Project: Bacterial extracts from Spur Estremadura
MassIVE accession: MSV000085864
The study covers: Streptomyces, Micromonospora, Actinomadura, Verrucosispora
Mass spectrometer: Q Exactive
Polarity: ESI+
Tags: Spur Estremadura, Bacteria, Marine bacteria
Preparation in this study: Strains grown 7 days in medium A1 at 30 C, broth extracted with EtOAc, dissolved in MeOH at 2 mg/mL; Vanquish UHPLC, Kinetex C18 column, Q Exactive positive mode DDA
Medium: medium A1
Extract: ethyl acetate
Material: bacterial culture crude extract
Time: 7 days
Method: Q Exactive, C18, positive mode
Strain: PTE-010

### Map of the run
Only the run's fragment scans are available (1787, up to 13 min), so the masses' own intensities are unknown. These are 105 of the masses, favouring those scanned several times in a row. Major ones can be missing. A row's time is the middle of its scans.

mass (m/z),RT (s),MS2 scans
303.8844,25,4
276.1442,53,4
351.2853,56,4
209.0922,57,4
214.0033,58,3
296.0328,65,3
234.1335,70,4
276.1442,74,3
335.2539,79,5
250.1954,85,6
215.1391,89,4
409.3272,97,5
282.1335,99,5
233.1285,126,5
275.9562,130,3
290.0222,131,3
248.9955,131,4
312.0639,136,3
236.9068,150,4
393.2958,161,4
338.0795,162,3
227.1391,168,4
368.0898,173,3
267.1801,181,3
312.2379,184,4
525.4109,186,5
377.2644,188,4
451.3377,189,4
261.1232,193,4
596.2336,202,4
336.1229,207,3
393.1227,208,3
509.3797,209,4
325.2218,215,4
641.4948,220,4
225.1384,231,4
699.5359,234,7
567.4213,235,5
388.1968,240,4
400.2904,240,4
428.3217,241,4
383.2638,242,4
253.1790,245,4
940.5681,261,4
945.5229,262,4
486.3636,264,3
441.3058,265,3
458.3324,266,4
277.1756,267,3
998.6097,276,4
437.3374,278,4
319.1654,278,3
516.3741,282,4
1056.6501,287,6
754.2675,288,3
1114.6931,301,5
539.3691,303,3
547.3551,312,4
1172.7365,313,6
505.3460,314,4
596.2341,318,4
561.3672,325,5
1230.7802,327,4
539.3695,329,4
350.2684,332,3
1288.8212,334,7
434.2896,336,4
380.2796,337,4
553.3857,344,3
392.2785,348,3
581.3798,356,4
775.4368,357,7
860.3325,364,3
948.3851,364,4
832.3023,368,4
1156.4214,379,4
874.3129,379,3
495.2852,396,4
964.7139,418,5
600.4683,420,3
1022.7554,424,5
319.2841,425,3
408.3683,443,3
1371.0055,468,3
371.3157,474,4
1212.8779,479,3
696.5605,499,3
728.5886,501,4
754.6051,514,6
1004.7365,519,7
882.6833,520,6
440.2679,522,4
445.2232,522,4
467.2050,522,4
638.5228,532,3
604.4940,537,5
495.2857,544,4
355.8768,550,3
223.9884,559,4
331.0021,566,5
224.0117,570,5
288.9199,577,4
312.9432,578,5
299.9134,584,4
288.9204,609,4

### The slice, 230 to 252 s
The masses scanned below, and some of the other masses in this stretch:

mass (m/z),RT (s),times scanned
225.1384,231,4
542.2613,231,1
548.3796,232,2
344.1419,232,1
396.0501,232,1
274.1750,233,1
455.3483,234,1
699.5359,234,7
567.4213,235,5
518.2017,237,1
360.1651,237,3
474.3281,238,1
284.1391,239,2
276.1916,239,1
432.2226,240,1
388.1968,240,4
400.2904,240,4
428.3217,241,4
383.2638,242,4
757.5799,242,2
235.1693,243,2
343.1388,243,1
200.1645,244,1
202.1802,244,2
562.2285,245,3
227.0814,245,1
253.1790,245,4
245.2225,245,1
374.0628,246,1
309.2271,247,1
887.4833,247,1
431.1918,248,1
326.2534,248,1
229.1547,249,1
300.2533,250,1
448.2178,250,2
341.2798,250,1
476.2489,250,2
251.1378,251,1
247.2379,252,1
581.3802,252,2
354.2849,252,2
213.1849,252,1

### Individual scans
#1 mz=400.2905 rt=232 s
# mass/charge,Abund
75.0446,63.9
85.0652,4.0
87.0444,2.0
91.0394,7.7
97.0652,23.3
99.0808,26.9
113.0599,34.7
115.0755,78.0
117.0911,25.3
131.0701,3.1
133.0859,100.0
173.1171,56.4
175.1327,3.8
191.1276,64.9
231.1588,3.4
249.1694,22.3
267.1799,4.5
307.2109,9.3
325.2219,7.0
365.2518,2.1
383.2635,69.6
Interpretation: Ion C18H42NO8+, likely [M+NH4]+ of C18H38O8; structure open. (p = 0.90).
Peaks: 75.0446 = C3H7O2+; 91.0394 = C3H7O3+; 97.0652 = C6H9O+; 99.0808 = C6H11O+; 113.0599 = C6H9O2+; 115.0755 = C6H11O2+; 117.0911 = C6H13O2+; 133.0859 = C6H13O3+; 173.1171 = C9H17O3+; 191.1276 = C9H19O4+; 267.1799 = C12H27O6+; 307.2109 = C15H31O6+; 325.2219 = C15H33O7+ (C3H9NO lost); 383.2635 = C18H39O8+ (NH3 lost)

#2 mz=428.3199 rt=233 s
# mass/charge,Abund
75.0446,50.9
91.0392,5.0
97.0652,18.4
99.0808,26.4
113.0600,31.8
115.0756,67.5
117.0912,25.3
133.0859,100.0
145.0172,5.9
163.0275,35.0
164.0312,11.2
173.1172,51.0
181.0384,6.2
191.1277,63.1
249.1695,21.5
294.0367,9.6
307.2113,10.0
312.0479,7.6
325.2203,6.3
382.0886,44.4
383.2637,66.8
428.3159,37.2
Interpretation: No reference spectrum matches. Ranked ion formulas (unconfirmed): C24H46NO3S+, score 0.73. The first would be C24H45NO3S as [M+H]+. If C24H46NO3S+: peaks explained: 383.2637 C22H39O3S+, 325.2203 C19H33O2S+, 173.1172 C9H17O3+, 117.0912 C6H13O2+, 115.0756 C6H11O2+, 113.0600 C6H9O2+, 99.0808 C6H11O+, 97.0652 C6H9O+, 91.0392 C3H7O3+, 75.0446 C3H7O2+. Neutral losses: C2H7N to 383.2637.

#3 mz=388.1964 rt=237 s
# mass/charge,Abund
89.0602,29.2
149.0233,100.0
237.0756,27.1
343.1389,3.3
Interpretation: Ion C18H30NO8+, likely [M+NH4]+ of C18H26O8; structure open. (p = 0.78).
Peaks: 89.0602 = C4H9O2+; 149.0233 = C8H5O3+

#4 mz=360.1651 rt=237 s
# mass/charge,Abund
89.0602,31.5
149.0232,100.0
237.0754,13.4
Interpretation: Tentatively bis[2-(2-hydroxyethoxy)ethyl] benzene-1,2-dicarboxylate, O=C(OCCOCCO)c1ccccc1C(=O)OCCOCCO or a related isomer (C16H22O8, [M+NH4]+). (p = 0.52). Class: Benzene and substituted derivatives.
Peaks: 89.0602 = C4H9O2+; 149.0232 = C8H5O3+
Structure candidates for C16H22O8 [M+NH4]+, most likely first: bis[2-(2-hydroxyethoxy)ethyl] benzene-1,2-dicarboxylate, O=C(OCCOCCO)c1ccccc1C(=O)OCCOCCO 0.30; not listed 0.70

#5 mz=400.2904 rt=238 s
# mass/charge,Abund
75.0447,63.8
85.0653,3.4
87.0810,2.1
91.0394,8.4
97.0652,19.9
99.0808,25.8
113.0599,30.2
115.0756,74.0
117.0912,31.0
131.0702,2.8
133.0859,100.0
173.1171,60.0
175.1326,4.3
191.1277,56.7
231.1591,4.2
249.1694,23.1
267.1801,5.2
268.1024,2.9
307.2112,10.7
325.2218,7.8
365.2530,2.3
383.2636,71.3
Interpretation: Ion C18H42NO8+, likely [M+NH4]+ of C18H38O8; structure open. (p = 0.90).
Peaks: 75.0447 = C3H7O2+; 91.0394 = C3H7O3+; 97.0652 = C6H9O+; 99.0808 = C6H11O+; 113.0599 = C6H9O2+; 115.0756 = C6H11O2+; 117.0912 = C6H13O2+; 133.0859 = C6H13O3+; 173.1171 = C9H17O3+; 175.1326 = C9H19O3+; 191.1277 = C9H19O4+; 267.1801 = C12H27O6+; 307.2112 = C15H31O6+; 325.2218 = C15H33O7+ (C3H9NO lost); 383.2636 = C18H39O8+ (NH3 lost)

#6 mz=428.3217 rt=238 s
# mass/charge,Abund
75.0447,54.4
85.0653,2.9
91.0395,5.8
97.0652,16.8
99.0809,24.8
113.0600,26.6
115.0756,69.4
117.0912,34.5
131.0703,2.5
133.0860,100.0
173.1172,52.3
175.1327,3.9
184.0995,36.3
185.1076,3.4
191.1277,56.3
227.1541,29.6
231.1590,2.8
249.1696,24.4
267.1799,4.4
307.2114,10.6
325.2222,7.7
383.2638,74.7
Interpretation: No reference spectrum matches. Formula: undetermined. Neutral losses: C2H7N to 383.2638. Low-mass fragments fit 99.0809 C6H11O+, 97.0652 C6H9O+, 91.0395 C3H7O3+, 75.0447 C3H7O2+.

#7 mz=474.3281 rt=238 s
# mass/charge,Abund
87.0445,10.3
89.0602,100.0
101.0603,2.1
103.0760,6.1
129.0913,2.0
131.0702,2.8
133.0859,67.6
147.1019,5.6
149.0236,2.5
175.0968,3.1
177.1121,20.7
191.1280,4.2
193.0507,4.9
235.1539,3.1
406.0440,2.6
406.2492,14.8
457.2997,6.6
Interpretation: Ion C21H48NO10+, likely [M+NH4]+ of C21H44O10; structure open. (p = 0.96). Class: Organooxygen compounds.
Peaks: 87.0445 = C4H7O2+; 89.0602 = C4H9O2+; 103.0760 = C5H11O2+; 133.0859 = C6H13O3+; 147.1019 = C7H15O3+; 177.1121 = C8H17O4+; 191.1280 = C9H19O4+; 193.0507 = C10H9O4+; 457.2997 = C21H45O10+ (NH3 lost)
Structure candidates for C21H44O10 [M+NH4]+, most likely first: CCOCCOCCOCCOCCOCCOCCOCCOCCOCCOC 0.12; not listed 0.88

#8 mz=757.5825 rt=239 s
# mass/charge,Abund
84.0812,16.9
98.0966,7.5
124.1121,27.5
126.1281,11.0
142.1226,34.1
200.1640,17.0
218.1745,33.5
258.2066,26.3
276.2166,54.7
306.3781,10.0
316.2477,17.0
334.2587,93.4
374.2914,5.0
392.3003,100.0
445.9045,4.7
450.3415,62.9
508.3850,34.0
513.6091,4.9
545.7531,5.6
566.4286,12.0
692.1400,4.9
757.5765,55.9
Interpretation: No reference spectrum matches. Ranked ion formulas (unconfirmed): C42H82N2O7P+, score 0.11. Low-mass fragments fit 126.1281 C8H16N+, 124.1121 C8H14N+, 98.0966 C6H12N+, 84.0812 C5H10N+. Often a marker: 84.0812 (lysine or pipecolate immonium); isomers are possible.

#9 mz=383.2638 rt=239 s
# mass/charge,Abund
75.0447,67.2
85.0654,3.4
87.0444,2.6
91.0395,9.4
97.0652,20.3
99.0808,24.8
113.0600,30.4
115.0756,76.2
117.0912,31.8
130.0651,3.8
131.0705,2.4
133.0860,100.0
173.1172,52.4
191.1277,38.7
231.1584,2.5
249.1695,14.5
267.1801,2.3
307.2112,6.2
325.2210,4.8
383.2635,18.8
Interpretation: Comes out with scan 1, and the two masses fit one molecule, C18H38O8, as [M+NH4]+ there and [M+H]+ here. The ion is then C18H39O8+.
Peaks: 75.0447 = C3H7O2+; 91.0395 = C3H7O3+; 97.0652 = C6H9O+; 99.0808 = C6H11O+; 113.0600 = C6H9O2+; 115.0756 = C6H11O2+; 117.0912 = C6H13O2+; 133.0860 = C6H13O3+; 173.1172 = C9H17O3+; 191.1277 = C9H19O4+; 249.1695 = C12H25O5+; 307.2112 = C15H31O6+ (C3H8O2 lost); 325.2210 = C15H33O7+ (C3H6O lost); 383.2635 = C18H39O8+ precursor

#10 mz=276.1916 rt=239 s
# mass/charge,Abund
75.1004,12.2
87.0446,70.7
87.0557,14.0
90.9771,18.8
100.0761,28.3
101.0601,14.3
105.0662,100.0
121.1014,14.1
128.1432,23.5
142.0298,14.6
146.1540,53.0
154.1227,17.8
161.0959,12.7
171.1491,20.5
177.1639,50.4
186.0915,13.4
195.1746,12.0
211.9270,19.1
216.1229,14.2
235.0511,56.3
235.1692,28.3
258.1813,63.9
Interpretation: Best ion formula, uncertain: C12H26N3O4+. A better scan would help confirm this. (p = 0.74).
Peaks: 87.0446 = C4H7O2+; 87.0557 = C3H7N2O+; 100.0761 = C5H10NO+; 101.0601 = C5H9O2+; 105.0662 = C3H9N2O2+; 121.1014 = C9H13+; 128.1432 = C8H18N+; 146.1540 = C8H20NO+; 154.1227 = C9H16NO+; 161.0959 = C11H13O+; 171.1491 = C9H19N2O+; 216.1229 = C10H18NO4+ (C2H8N2 lost); 258.1813 = C12H24N3O3+ (H2O lost)

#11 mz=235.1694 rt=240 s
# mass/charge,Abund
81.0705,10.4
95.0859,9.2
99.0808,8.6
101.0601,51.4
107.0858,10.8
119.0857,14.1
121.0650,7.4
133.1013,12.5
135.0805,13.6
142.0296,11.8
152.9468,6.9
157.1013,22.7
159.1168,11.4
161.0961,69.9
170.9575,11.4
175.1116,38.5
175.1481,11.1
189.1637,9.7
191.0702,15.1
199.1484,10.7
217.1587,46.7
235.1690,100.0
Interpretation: Composition C15H23O2+; not identified further. (p = 1.00).
Peaks: 81.0705 = C6H9+; 95.0859 = C7H11+; 99.0808 = C6H11O+; 101.0601 = C5H9O2+; 107.0858 = C8H11+; 119.0857 = C9H11+; 121.0650 = C8H9O+; 133.1013 = C10H13+; 135.0805 = C9H11O+; 157.1013 = C12H13+; 159.1168 = C12H15+ (C3H8O2 lost); 161.0961 = C11H13O+ (C4H10O lost); 175.1116 = C12H15O+ (C3H8O lost); 175.1481 = C13H19+ (C2H4O2 lost); 189.1637 = C14H21+ (CH2O2 lost); 199.1484 = C15H19+ (2 H2O lost); 217.1587 = C15H21O+ (H2O lost); 235.1690 = C15H23O2+ precursor

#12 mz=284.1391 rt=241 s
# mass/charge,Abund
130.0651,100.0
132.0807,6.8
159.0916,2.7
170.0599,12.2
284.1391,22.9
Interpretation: Level 2: cyclo(L-Trp-L-Pro) | C16H17N3O2 | [M+H]+ | O=C1NC(Cc2c[nH]c3ccccc23)C(=O)N2CCCC12. Compound class: Organic acids and derivatives / Carboxylic acids and derivatives.
Peaks: 130.0651 = C9H8N+ indolylmethyl (quinolinium); 132.0807 = C9H10N+; 159.0916 = C10H11N2+ tryptophan immonium; 170.0599 = C11H8NO+; 284.1391 = C16H18N3O2+ precursor

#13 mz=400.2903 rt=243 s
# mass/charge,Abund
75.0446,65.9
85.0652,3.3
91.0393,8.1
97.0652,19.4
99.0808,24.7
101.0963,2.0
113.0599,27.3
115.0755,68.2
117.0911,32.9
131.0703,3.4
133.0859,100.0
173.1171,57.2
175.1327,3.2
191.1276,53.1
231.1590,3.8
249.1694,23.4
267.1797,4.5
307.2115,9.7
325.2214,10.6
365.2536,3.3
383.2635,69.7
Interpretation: Ion C18H42NO8+, likely [M+NH4]+ of C18H38O8; structure open. (p = 0.90).
Peaks: 75.0446 = C3H7O2+; 91.0393 = C3H7O3+; 97.0652 = C6H9O+; 99.0808 = C6H11O+; 113.0599 = C6H9O2+; 115.0755 = C6H11O2+; 117.0911 = C6H13O2+; 133.0859 = C6H13O3+; 173.1171 = C9H17O3+; 191.1276 = C9H19O4+; 267.1797 = C12H27O6+; 307.2115 = C15H31O6+; 325.2214 = C15H33O7+ (C3H9NO lost); 383.2635 = C18H39O8+ (NH3 lost)

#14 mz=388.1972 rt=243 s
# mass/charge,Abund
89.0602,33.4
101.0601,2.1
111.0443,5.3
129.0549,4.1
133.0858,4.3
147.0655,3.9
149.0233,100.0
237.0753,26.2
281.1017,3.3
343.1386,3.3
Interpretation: Ion C18H30NO8+, likely [M+NH4]+ of C18H26O8; structure open. (p = 0.77).
Peaks: 89.0602 = C4H9O2+; 111.0443 = C6H7O2+; 129.0549 = C6H9O3+; 133.0858 = C6H13O3+; 149.0233 = C8H5O3+

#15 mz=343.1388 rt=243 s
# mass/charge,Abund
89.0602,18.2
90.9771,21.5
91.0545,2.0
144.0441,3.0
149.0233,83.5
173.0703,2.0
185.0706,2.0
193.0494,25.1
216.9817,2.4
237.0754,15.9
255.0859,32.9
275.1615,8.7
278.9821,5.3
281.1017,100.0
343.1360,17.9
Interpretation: Ion C16H23O8+, likely [M+H]+ of C16H22O8; structure open. (p = 0.96). Class: Benzene and substituted derivatives.
Peaks: 89.0602 = C4H9O2+; 149.0233 = C8H5O3+; 193.0494 = C10H9O4+; 237.0754 = C12H13O5+; 255.0859 = C12H15O6+ (C4H8O2 lost); 281.1017 = C14H17O6+ (C2H6O2 lost); 343.1360 = C16H23O8+ precursor
Structure candidates for C16H22O8 [M+H]+, most likely first: bis[2-(2-hydroxyethoxy)ethyl] benzene-1,3-dicarboxylate, O=C(OCCOCCO)c1cccc(C(=O)OCCOCCO)c1 0.11; bis[2-(2-hydroxyethoxy)ethyl] benzene-1,4-dicarboxylate, O=C(OCCOCCO)c1ccc(C(=O)OCCOCCO)cc1 0.10; not listed 0.79

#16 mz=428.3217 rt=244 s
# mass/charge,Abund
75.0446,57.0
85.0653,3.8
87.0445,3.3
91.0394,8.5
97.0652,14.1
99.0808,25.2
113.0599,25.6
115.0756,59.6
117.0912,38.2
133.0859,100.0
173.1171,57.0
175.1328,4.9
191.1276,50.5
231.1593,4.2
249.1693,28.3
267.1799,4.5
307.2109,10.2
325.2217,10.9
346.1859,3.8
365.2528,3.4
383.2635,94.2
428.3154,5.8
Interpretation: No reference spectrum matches. Formula: undetermined. Neutral losses: C2H7N to 383.2635. Low-mass fragments fit 91.0394 C3H7O3+, 75.0446 C3H7O2+.

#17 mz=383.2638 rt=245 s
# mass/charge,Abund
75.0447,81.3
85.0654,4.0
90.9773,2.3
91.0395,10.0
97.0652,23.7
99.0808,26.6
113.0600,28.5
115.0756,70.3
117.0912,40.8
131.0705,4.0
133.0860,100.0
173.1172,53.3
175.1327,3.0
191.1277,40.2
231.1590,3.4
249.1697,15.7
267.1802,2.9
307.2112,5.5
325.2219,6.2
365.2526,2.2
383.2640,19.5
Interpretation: This mass peaks at the same time as that of scan 1, and together they fit one molecule, C18H38O8, as [M+NH4]+ there and [M+H]+ here. The ion is then C18H39O8+.
Peaks: 75.0447 = C3H7O2+; 91.0395 = C3H7O3+; 97.0652 = C6H9O+; 99.0808 = C6H11O+; 113.0600 = C6H9O2+; 115.0756 = C6H11O2+; 117.0912 = C6H13O2+; 131.0705 = C6H11O3+; 133.0860 = C6H13O3+; 173.1172 = C9H17O3+; 191.1277 = C9H19O4+; 249.1697 = C12H25O5+; 307.2112 = C15H31O6+ (C3H8O2 lost); 325.2219 = C15H33O7+ (C3H6O lost); 383.2640 = C18H39O8+ precursor

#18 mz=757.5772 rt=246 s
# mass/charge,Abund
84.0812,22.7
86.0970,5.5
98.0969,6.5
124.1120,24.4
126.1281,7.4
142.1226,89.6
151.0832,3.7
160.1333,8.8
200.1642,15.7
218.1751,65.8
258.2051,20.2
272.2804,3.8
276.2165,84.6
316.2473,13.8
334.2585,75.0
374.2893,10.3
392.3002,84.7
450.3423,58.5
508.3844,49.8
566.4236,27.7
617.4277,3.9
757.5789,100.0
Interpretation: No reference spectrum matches. Formula: undetermined. Low-mass fragments fit 126.1281 C8H16N+, 124.1120 C8H14N+, 98.0969 C6H12N+, 86.0970 C5H12N+, 84.0812 C5H10N+. Often a marker: 84.0812 (lysine or pipecolate immonium); isomers are possible.

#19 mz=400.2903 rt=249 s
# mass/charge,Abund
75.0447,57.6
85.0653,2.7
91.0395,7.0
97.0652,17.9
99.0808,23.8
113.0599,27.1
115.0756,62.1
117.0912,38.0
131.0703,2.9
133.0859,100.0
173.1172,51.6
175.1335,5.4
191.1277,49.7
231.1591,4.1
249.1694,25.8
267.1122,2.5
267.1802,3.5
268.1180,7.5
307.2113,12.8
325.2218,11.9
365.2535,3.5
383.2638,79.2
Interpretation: Ion C18H42NO8+, likely [M+NH4]+ of C18H38O8; structure open. (p = 0.90).
Peaks: 75.0447 = C3H7O2+; 91.0395 = C3H7O3+; 97.0652 = C6H9O+; 99.0808 = C6H11O+; 113.0599 = C6H9O2+; 115.0756 = C6H11O2+; 117.0912 = C6H13O2+; 133.0859 = C6H13O3+; 173.1172 = C9H17O3+; 175.1335 = C9H19O3+; 191.1277 = C9H19O4+; 307.2113 = C15H31O6+; 325.2218 = C15H33O7+ (C3H9NO lost); 383.2638 = C18H39O8+ (NH3 lost)

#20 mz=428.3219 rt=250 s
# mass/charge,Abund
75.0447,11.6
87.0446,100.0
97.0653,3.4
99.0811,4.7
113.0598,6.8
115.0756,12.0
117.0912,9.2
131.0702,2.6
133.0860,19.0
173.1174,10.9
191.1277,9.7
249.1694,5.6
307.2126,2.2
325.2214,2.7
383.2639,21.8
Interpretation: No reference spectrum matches. Ranked ion formulas (unconfirmed): C24H46NO3S+, score 0.08. Neutral losses: C2H7N to 383.2639. Low-mass fragments fit 87.0446 C4H7O2+, 75.0447 C3H7O2+.

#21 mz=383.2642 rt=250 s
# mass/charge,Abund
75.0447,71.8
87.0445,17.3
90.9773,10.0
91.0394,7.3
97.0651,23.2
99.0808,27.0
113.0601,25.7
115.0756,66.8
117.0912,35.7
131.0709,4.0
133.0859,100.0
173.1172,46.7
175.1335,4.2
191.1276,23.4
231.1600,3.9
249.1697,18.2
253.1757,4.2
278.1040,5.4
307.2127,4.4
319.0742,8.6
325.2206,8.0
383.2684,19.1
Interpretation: This mass peaks at the same time as that of scan 1, and the two masses fit one molecule, C18H38O8, as [M+NH4]+ there and [M+H]+ here. The ion is then C18H39O8+.
Peaks: 75.0447 = C3H7O2+; 87.0445 = C4H7O2+; 91.0394 = C3H7O3+; 97.0651 = C6H9O+; 99.0808 = C6H11O+; 113.0601 = C6H9O2+; 115.0756 = C6H11O2+; 117.0912 = C6H13O2+; 133.0859 = C6H13O3+; 173.1172 = C9H17O3+; 175.1335 = C9H19O3+; 191.1276 = C9H19O4+; 249.1697 = C12H25O5+; 307.2127 = C15H31O6+ (C3H8O2 lost); 325.2206 = C15H33O7+ (C3H6O lost); 383.2684 = C18H39O8+ precursor

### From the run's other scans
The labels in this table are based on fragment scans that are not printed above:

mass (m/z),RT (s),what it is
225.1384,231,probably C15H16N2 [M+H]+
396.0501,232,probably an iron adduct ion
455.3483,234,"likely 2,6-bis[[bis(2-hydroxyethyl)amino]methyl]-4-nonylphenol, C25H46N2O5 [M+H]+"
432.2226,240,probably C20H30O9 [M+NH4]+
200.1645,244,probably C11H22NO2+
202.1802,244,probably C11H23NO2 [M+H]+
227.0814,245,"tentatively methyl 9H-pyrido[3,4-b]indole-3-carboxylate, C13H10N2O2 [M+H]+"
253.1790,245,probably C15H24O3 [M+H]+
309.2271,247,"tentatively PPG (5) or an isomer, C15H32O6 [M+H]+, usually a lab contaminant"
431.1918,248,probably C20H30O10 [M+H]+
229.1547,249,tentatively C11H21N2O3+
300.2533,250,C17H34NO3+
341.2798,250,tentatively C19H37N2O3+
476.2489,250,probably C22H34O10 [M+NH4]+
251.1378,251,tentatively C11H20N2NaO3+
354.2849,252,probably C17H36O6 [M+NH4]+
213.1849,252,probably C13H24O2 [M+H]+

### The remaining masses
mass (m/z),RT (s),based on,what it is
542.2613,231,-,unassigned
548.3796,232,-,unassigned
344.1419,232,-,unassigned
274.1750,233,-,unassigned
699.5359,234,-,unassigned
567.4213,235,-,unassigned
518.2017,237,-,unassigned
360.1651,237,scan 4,"tentatively bis[2-(2-hydroxyethoxy)ethyl] benzene-1,2-dicarboxylate or an isomer, C16H22O8 [M+NH4]+, usually a lab contaminant"
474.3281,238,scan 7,probably C21H44O10 [M+NH4]+
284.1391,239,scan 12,"putatively cyclo(L-Trp-L-Pro), C16H17N3O2 [M+H]+"
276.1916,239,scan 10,tentatively C12H26N3O4+
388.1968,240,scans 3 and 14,probably C18H26O8 [M+NH4]+
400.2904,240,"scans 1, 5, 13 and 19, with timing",probably [M+NH4]+ of the molecule that gives 383.2638 (C18H38O8)
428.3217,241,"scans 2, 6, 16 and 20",unassigned
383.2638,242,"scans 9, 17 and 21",probably C18H38O8 [M+H]+
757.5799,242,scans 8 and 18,unassigned
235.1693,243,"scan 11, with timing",probably [M+H-H2O]+ of the molecule that gives 253.1790 (C15H24O3)
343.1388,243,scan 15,probably C16H22O8 [M+H]+
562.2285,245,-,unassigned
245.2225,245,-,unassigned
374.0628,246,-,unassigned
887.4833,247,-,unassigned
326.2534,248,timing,"probably [M+NH4]+ of the molecule that gives 309.2271 (tentatively PPG (5) or an isomer), usually a lab contaminant"
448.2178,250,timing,probably [M+NH4]+ of the molecule that gives 431.1918 (C20H30O10)
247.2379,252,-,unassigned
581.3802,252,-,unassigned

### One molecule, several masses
- At 242 s, 2 masses probably come from one molecule, C18H38O8: 383.2638 [M+H]+ and 400.2904 [M+NH4]+.
- At 245 s, 2 masses probably come from one molecule, C15H24O3: 253.1790 [M+H]+ and 235.1693 [M+H-H2O]+.
- At 247 s, 2 masses probably come from one molecule, tentatively PPG (5) or an isomer (C15H32O6), usually a lab contaminant: 309.2271 [M+H]+ and 326.2534 [M+NH4]+.
- At 248 s, 2 masses probably come from one molecule, C20H30O10: 431.1918 [M+H]+ and 448.2178 [M+NH4]+.